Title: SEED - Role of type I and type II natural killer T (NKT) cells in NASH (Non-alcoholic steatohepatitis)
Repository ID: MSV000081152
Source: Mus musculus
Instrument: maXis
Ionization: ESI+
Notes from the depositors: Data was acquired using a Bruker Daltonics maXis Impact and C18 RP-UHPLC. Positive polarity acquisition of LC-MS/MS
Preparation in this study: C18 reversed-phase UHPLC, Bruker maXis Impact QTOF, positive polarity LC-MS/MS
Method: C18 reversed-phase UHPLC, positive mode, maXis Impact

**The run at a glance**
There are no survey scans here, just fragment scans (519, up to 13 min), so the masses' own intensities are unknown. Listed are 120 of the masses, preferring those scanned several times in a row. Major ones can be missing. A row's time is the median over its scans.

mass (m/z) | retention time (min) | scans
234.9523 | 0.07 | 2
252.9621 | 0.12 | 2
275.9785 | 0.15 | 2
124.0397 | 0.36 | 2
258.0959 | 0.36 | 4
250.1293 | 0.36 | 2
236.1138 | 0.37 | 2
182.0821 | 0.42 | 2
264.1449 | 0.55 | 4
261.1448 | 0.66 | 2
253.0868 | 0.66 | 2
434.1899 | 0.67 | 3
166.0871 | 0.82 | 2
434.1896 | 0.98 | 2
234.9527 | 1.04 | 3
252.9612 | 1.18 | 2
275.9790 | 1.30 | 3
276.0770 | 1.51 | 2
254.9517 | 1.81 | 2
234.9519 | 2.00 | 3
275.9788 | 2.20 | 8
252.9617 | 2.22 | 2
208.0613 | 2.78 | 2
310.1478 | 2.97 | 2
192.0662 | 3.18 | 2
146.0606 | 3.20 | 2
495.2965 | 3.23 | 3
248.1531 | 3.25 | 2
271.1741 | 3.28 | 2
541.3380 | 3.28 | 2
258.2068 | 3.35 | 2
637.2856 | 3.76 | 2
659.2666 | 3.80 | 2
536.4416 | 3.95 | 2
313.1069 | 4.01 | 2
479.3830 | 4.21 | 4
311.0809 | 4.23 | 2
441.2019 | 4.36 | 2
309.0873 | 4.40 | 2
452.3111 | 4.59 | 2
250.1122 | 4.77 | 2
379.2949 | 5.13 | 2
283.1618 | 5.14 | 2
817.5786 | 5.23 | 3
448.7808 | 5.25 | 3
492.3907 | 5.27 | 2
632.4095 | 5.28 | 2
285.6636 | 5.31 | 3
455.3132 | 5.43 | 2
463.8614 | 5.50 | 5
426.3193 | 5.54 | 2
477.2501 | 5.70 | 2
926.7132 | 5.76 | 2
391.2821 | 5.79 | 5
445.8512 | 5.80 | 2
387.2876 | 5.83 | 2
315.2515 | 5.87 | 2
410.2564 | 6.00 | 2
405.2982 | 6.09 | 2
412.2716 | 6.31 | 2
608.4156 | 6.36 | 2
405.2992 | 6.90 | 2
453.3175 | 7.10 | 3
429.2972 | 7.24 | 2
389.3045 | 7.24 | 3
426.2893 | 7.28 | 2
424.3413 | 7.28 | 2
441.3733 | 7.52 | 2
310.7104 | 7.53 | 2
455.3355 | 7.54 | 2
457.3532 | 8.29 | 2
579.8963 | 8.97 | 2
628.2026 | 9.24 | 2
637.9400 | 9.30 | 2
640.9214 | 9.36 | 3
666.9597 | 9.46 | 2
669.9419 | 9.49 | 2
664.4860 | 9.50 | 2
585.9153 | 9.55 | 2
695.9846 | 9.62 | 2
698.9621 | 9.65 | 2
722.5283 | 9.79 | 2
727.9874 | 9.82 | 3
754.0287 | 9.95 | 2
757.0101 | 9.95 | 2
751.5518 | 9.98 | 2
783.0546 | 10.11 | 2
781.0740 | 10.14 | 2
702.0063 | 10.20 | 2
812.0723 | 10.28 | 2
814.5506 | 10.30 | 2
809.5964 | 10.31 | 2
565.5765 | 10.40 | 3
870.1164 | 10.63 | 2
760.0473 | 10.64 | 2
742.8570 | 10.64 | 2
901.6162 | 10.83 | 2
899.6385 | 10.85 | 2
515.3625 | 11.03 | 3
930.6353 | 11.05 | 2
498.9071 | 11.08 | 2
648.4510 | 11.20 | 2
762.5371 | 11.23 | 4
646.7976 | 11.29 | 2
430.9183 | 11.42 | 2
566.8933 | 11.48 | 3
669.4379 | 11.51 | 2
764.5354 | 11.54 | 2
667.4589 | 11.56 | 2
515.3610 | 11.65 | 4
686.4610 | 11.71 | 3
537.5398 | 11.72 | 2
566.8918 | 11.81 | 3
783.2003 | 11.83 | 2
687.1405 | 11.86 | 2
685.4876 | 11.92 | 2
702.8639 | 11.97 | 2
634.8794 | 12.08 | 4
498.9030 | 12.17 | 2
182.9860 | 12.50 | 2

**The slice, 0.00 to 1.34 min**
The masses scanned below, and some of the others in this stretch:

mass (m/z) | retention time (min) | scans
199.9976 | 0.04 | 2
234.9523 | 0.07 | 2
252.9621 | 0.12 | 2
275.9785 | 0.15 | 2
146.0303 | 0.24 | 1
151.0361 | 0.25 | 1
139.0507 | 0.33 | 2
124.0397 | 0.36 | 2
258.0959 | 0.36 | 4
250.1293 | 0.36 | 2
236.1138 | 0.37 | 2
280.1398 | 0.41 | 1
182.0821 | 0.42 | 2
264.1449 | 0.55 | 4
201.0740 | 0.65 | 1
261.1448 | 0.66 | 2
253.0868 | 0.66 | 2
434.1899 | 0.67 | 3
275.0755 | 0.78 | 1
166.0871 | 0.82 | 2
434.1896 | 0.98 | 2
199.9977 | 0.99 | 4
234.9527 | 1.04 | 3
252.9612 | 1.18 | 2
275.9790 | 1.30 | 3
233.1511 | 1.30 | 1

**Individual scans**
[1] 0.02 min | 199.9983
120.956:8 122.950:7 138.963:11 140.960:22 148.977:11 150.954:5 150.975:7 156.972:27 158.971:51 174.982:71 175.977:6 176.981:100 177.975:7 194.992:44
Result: Likely inorganic or metal-containing ion.

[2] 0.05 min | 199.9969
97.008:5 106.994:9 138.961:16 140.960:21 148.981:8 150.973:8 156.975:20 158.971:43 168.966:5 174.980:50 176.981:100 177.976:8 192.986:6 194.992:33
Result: Likely inorganic or metal-containing ion.

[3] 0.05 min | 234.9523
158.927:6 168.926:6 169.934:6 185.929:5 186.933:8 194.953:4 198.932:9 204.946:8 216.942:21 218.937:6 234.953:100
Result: Likely inorganic or metal-containing ion.

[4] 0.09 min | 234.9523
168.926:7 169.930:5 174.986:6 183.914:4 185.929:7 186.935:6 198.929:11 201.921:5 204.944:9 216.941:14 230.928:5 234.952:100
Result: Likely inorganic or metal-containing ion.

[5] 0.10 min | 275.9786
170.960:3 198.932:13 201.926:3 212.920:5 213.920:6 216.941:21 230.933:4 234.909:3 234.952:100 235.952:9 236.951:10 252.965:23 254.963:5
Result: Likely inorganic or metal-containing ion.

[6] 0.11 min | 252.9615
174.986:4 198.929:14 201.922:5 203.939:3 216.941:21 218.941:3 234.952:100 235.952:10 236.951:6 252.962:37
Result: Likely inorganic or metal-containing ion.

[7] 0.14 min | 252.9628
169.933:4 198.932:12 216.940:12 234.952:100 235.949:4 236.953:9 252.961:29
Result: Likely inorganic or metal-containing ion.

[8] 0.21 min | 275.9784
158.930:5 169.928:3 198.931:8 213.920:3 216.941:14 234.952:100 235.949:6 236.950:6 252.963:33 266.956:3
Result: Likely inorganic or metal-containing ion.

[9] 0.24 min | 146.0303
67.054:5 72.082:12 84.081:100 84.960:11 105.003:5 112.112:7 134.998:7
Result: No confident match or formula.

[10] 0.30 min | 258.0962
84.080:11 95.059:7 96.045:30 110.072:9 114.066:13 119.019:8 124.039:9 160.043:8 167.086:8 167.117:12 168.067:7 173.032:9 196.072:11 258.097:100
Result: Tentatively Methyl 2-acetamido-2-deoxy-glucopyranoside, COC1OC(CO)C(O)C(O)C1NC(C)=O or a related isomer (C9H17NO6, [M+Na]+). Another ion of the same compound would help confirm this.
Fragment ions: 84.080 C5H10N+ (C4H7NaO6 lost) | 96.045 C5H6NO+ | 124.039 C6H6NO2+ | 168.067 C8H10NO3+

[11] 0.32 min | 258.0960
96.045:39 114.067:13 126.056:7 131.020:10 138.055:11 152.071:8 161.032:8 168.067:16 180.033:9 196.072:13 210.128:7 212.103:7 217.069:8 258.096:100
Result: Tentatively Methyl 2-acetamido-2-deoxy-glucopyranoside, COC1OC(CO)C(O)C(O)C1NC(C)=O or a related isomer (C9H17NO6, [M+Na]+). Another ion of the same compound would help confirm this.
Fragment ions: 96.045 C5H6NO+ | 126.056 C6H8NO2+ | 138.055 C7H8NO2+ | 152.071 C8H10NO2+ | 168.067 C8H10NO3+ | 258.096 precursor

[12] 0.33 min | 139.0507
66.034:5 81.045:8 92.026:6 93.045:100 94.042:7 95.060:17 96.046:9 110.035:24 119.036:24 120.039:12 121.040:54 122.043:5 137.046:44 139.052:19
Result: Likely Urocanic acid, O=C(O)C=Cc1cnc[nH]1 (C6H6N2O2, [M+H]+).
Fragment ions: 66.034 C4H4N+ (C2H3NO2 lost) | 81.045 C4H5N2+ (C2H2O2 lost) | 93.045 C5H5N2+ (CH2O2 lost) | 95.060 C5H7N2+ (CO2 lost) | 96.046 C5H6NO+ (HNCO lost) | 121.040 C6H5N2O+ (H2O lost)
Structure candidates for C6H6N2O2 [M+H]+, most likely first: Urocanic acid, O=C(O)C=Cc1cnc[nH]1, p=0.83 | 2-(1H-pyrimidin-6-ylidene)acetic acid, O=C(O)C=C1C=CN=CN1, p=0.06 | other, p=0.11

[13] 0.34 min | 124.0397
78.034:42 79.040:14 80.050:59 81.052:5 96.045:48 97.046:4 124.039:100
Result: Likely nicotinic acid, O=C(O)c1cccnc1 (C6H5NO2, [M+H]+).
Fragment ions: 78.034 C5H4N+ (CH2O2 lost) | 80.050 C5H6N+ (CO2 lost) | 96.045 C5H6NO+ (CO lost) | 124.039 precursor
Structure candidates for C6H5NO2 [M+H]+, most likely first: nicotinic acid, O=C(O)c1cccnc1, p=0.89 | other, p=0.11

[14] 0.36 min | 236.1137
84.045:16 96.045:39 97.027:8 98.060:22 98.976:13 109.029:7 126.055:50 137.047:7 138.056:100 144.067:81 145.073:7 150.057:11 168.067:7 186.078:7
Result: Elutes with scan 10, and the two masses fit one molecule, C9H17NO6, as [M+Na]+ there and [M+H]+ here. Without that clue: [M+H]+ of C9H17NO6. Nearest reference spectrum Methyl 2-acetamido-2-deoxy-beta-D-glucopyranoside, COC1OC(CO)C(O)C(O)C1NC(C)=O; the fit is partial, so an isomer is as likely.
Fragment ions: 84.045 C4H6NO+ (C5H12O5 lost) | 96.045 C5H6NO+ | 126.055 C6H8NO2+ | 138.056 C7H8NO2+ | 144.067 C6H10NO3+ (C3H8O3 lost) | 168.067 C8H10NO3+ | 186.078 C8H12NO4+

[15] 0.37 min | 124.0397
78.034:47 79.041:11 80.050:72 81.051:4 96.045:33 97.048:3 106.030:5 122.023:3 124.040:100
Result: [M+H]+ of nicotinic acid (C6H5NO2); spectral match. O=C(O)c1cccnc1 The isomer Isonicotinic acid (O=C(O)c1ccncc1) fits about as well.
Fragment ions: 78.034 C5H4N+ (CH2O2 lost) | 80.050 C5H6N+ (CO2 lost) | 96.045 C5H6NO+ (CO lost) | 106.030 C6H4NO+ (H2O lost) | 124.040 precursor

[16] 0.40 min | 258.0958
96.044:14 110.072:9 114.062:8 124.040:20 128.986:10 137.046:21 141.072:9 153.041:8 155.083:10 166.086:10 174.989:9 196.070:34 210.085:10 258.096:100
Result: Ion formula C9H17NNaO6+; adduct and structure open. Another ion of the same compound would help confirm this.

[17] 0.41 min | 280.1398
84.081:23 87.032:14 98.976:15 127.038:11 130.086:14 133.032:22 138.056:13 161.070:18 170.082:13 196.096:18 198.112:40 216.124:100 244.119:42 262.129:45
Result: C11H22NO7+; most likely C11H21NO7 as [M+H]+. No structure assigned.
Fragment ions: 84.081 C5H10N+ (C6H12O7 lost) | 127.038 C6H7O3+ | 130.086 C6H12NO2+ (C5H10O5 lost) | 138.056 C7H8NO2+ | 170.082 C8H12NO3+ | 196.096 C10H14NO3+ | 198.112 C10H16NO3+ | 216.124 C10H18NO4+ (CH2O2 + H2O lost) | 244.119 C11H18NO5+ (2 H2O lost) | 262.129 C11H20NO6+ (H2O lost)
Structure candidates for C11H21NO7 [M+H]+, most likely first: CC(C)C(NCC(=O)C(O)C(O)C(O)CO)C(=O)O, p=0.22 | N-(1-Deoxy-1-fructosyl)valine, CC(C)C(NCC1(O)OC(CO)C(O)C1O)C(=O)O, p=0.20 | N-(1-deoxy-fructopyranos-1-yl)-valine betaine, CC(C)C(NCC1(O)OCC(O)C(O)C1O)C(=O)O, p=0.19 | CC(C)C(NC(C=O)C(O)C(O)C(O)CO)C(=O)O, p=0.08 | other, p=0.31

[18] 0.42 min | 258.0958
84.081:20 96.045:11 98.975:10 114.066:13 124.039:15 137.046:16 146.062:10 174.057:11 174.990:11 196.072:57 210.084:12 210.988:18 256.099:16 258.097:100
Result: Tentatively Methyl 2-acetamido-2-deoxy-glucopyranoside, COC1OC(CO)C(O)C(O)C1NC(C)=O or a related isomer (C9H17NO6, [M+Na]+). Another ion of the same compound would help confirm this.
Fragment ions: 84.081 C5H10N+ (C4H7NaO6 lost) | 96.045 C5H6NO+ | 137.046 C4H9O5+ (C5H8NNaO lost) | 258.097 precursor

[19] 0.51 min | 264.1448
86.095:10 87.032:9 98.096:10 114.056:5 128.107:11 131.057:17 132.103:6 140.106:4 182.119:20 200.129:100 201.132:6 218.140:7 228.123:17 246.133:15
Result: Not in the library, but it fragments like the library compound (CC(C)(C)C(N)C(=O)OCC(=O)C(O)C(O)C(O)CO) offset by -30.0106 = -CH2O. That gives C11H21NO6 ([M+H]+). Treat the relationship as a lead only.
Fragment ions: 86.095 C5H12N+ (C6H10O6 lost) | 98.096 C6H12N+ (C5H10O6 lost) | 128.107 C7H14NO+ (C4H8O5 lost) | 132.103 C6H14NO2+ (C5H8O4 lost) | 140.106 C8H14NO+ (C3H8O5 lost) | 182.119 C10H16NO2+ | 200.129 C10H18NO3+ (CH2O2 + H2O lost) | 218.140 C10H20NO4+ (CH2O2 lost) | 228.123 C11H18NO4+ (2 H2O lost) | 246.133 C11H20NO5+ (H2O lost)

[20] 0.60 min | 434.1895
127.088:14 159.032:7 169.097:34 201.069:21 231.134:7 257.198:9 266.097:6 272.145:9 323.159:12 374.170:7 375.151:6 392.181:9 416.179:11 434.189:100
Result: C17H32N5O4S2+; most likely C17H31N5O4S2 as [M+H]+. No structure assigned. This scan alone may not settle the call.
Fragment ions: 127.088 C6H11N2O+ | 169.097 C8H13N2O2+ | 231.134 C10H19N2O4+ | 257.198 C12H25N4O2+ (C5H7NO2S2 lost) | 272.145 C12H22N3O2S+ (C5H10N2O2S lost) | 323.159 C12H27N4O2S2+ (C5H5NO2 lost) | 374.170 C15H28N5O2S2+ (C2H4O2 lost) | 375.151 C15H27N4O3S2+ (C2H5NO lost) | 392.181 C15H30N5O3S2+ (C2H2O lost) | 416.179 C17H30N5O3S2+ (H2O lost) | 434.189 precursor

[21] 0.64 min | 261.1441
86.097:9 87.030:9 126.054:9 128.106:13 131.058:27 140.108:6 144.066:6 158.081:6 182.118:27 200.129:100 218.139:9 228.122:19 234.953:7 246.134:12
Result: Ion formula probably C11H21N2O5+.
Fragment ions: 86.097 C5H12N+ (C6H9NO5 lost) | 126.054 C6H8NO2+ (C5H13NO3 lost) | 128.106 C7H14NO+ (C4H7NO4 lost) | 140.108 C8H14NO+ (C3H7NO4 lost) | 144.066 C6H10NO3+ (C5H11NO2 lost) | 158.081 C7H12NO3+ (C4H9NO2 lost) | 182.118 C10H16NO2+ (CH5NO3 lost) | 200.129 C10H18NO3+ (CH3NO2 lost) | 218.139 C10H20NO4+ (HNCO lost)

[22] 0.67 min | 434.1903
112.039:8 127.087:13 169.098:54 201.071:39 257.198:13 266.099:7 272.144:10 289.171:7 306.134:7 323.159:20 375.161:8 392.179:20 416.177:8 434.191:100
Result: C17H32N5O4S2+; most likely C17H31N5O4S2 as [M+H]+. No structure assigned.
Fragment ions: 112.039 C5H6NO2+ | 127.087 C6H11N2O+ | 169.098 C8H13N2O2+ | 257.198 C12H25N4O2+ (C5H7NO2S2 lost) | 272.144 C12H22N3O2S+ (C5H10N2O2S lost) | 289.171 C12H25N4O2S+ (C5H7NO2S lost) | 323.159 C12H27N4O2S2+ (C5H5NO2 lost) | 392.179 C15H30N5O3S2+ (C2H2O lost) | 416.177 C17H30N5O3S2+ (H2O lost) | 434.191 precursor

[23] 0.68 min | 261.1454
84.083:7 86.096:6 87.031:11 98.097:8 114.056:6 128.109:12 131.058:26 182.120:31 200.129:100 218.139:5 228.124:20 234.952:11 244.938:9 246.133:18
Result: Ion formula probably C11H21N2O5+.
Fragment ions: 84.083 C5H10N+ (C6H11NO5 lost) | 86.096 C5H12N+ (C6H9NO5 lost) | 98.097 C6H12N+ (C5H9NO5 lost) | 114.056 C5H8NO2+ (C6H13NO3 lost) | 128.109 C7H14NO+ (C4H7NO4 lost) | 182.120 C10H16NO2+ (CH5NO3 lost) | 200.129 C10H18NO3+ (CH3NO2 lost) | 218.139 C10H20NO4+ (HNCO lost)

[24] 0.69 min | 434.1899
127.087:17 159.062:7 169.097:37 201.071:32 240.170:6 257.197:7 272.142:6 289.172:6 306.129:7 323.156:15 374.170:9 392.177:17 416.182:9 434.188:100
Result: C17H32N5O4S2+; most likely C17H31N5O4S2 as [M+H]+. No structure assigned. This scan alone may not settle the call.
Fragment ions: 127.087 C6H11N2O+ | 169.097 C8H13N2O2+ | 240.170 C12H22N3O2+ (C5H10N2O2S2 lost) | 289.172 C12H25N4O2S+ (C5H7NO2S lost) | 374.170 C15H28N5O2S2+ (C2H4O2 lost) | 392.177 C15H30N5O3S2+ (C2H2O lost) | 416.182 C17H30N5O3S2+ (H2O lost) | 434.188 precursor

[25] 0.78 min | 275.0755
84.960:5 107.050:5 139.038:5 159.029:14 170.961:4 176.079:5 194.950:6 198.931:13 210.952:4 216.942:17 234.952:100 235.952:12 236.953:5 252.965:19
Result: Likely inorganic or metal-containing ion.

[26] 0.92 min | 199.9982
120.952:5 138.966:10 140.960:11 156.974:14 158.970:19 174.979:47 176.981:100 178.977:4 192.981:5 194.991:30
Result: Likely inorganic or metal-containing ion.

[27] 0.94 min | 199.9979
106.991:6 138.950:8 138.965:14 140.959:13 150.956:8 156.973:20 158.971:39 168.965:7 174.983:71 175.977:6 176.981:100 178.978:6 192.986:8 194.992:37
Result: Likely inorganic or metal-containing ion.

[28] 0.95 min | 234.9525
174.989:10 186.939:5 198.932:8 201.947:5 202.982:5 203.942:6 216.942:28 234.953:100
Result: Likely inorganic or metal-containing ion.

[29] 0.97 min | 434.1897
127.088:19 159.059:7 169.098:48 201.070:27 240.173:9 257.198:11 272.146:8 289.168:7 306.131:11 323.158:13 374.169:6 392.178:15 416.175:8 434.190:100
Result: C17H32N5O4S2+; most likely C17H31N5O4S2 as [M+H]+. No structure assigned. This scan alone may not settle the call.
Fragment ions: 127.088 C6H11N2O+ | 159.059 C6H11N2OS+ | 169.098 C8H13N2O2+ | 240.173 C12H22N3O2+ (C5H10N2O2S2 lost) | 257.198 C12H25N4O2+ (C5H7NO2S2 lost) | 272.146 C12H22N3O2S+ (C5H10N2O2S lost) | 323.158 C12H27N4O2S2+ (C5H5NO2 lost) | 374.169 C15H28N5O2S2+ (C2H4O2 lost) | 392.178 C15H30N5O3S2+ (C2H2O lost) | 416.175 C17H30N5O3S2+ (H2O lost) | 434.190 precursor

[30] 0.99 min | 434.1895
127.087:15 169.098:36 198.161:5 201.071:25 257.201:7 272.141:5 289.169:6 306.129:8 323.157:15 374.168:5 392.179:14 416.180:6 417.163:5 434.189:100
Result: C17H32N5O4S2+; most likely C17H31N5O4S2 as [M+H]+. No structure assigned. Likely class: Carboxylic acids and derivatives.
Fragment ions: 127.087 C6H11N2O+ | 169.098 C8H13N2O2+ | 198.161 C10H20N3O+ | 374.168 C15H28N5O2S2+ (C2H4O2 lost) | 392.179 C15H30N5O3S2+ (C2H2O lost) | 416.180 C17H30N5O3S2+ (H2O lost) | 417.163 C17H29N4O4S2+ (NH3 lost) | 434.189 precursor

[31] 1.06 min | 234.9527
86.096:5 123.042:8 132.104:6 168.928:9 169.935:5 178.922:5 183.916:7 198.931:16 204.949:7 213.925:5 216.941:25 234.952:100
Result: Likely inorganic or metal-containing ion.

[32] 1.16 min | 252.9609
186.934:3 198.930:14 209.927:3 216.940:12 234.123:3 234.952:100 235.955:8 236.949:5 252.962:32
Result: Likely inorganic or metal-containing ion.

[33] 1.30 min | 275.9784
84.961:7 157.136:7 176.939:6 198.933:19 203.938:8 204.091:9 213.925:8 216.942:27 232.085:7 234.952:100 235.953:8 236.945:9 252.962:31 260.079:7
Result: Likely inorganic or metal-containing ion.

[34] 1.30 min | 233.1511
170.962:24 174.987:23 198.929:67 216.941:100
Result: Ion formula C10H21N2O4+; adduct and structure open. This scan alone may not settle the call. Much of the strong signal is not assigned to this ion.

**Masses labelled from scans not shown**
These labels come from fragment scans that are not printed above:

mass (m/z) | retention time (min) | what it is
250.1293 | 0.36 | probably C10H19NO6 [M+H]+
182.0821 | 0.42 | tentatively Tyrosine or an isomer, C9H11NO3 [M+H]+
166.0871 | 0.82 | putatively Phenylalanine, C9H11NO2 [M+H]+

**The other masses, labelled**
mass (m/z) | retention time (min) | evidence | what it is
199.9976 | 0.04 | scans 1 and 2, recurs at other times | probably an inorganic or metal-containing ion (perhaps background, or a peak's tail)
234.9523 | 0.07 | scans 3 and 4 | probably an inorganic or metal-containing ion
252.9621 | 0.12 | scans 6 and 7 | probably an inorganic or metal-containing ion
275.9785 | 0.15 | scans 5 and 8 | probably an inorganic or metal-containing ion
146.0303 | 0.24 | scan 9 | unknown
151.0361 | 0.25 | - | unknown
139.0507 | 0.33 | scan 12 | likely Urocanic acid, C6H6N2O2 [M+H]+
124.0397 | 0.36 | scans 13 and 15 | likely nicotinic acid, C6H5NO2 [M+H]+
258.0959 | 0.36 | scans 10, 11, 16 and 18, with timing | tentatively Methyl 2-acetamido-2-deoxy-glucopyranoside or an isomer, C9H17NO6 [M+Na]+, though it may just be [M+Na]+ of the molecule that gives 236.1138 (C9H17NO6)
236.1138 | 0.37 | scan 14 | tentatively Methyl 2-acetamido-2-deoxy-beta-D-glucopyranoside or an isomer, C9H17NO6 [M+H]+
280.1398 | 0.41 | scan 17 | probably C11H21NO7 [M+H]+
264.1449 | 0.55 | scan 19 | probably C11H21NO6 [M+H]+
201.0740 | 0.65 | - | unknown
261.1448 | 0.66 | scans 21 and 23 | tentatively C11H21N2O5+
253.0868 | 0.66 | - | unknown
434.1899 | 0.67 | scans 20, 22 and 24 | probably C17H31N5O4S2 [M+H]+
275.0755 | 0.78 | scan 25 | probably an inorganic or metal-containing ion
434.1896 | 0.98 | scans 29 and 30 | probably C17H31N5O4S2 [M+H]+
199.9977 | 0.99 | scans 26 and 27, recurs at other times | probably an inorganic or metal-containing ion (perhaps background, or a peak's tail)
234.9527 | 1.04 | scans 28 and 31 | probably an inorganic or metal-containing ion
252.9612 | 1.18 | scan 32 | probably an inorganic or metal-containing ion
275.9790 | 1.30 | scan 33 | probably an inorganic or metal-containing ion
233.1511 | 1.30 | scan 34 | probably C10H21N2O4+ (the spectrum may be mixed)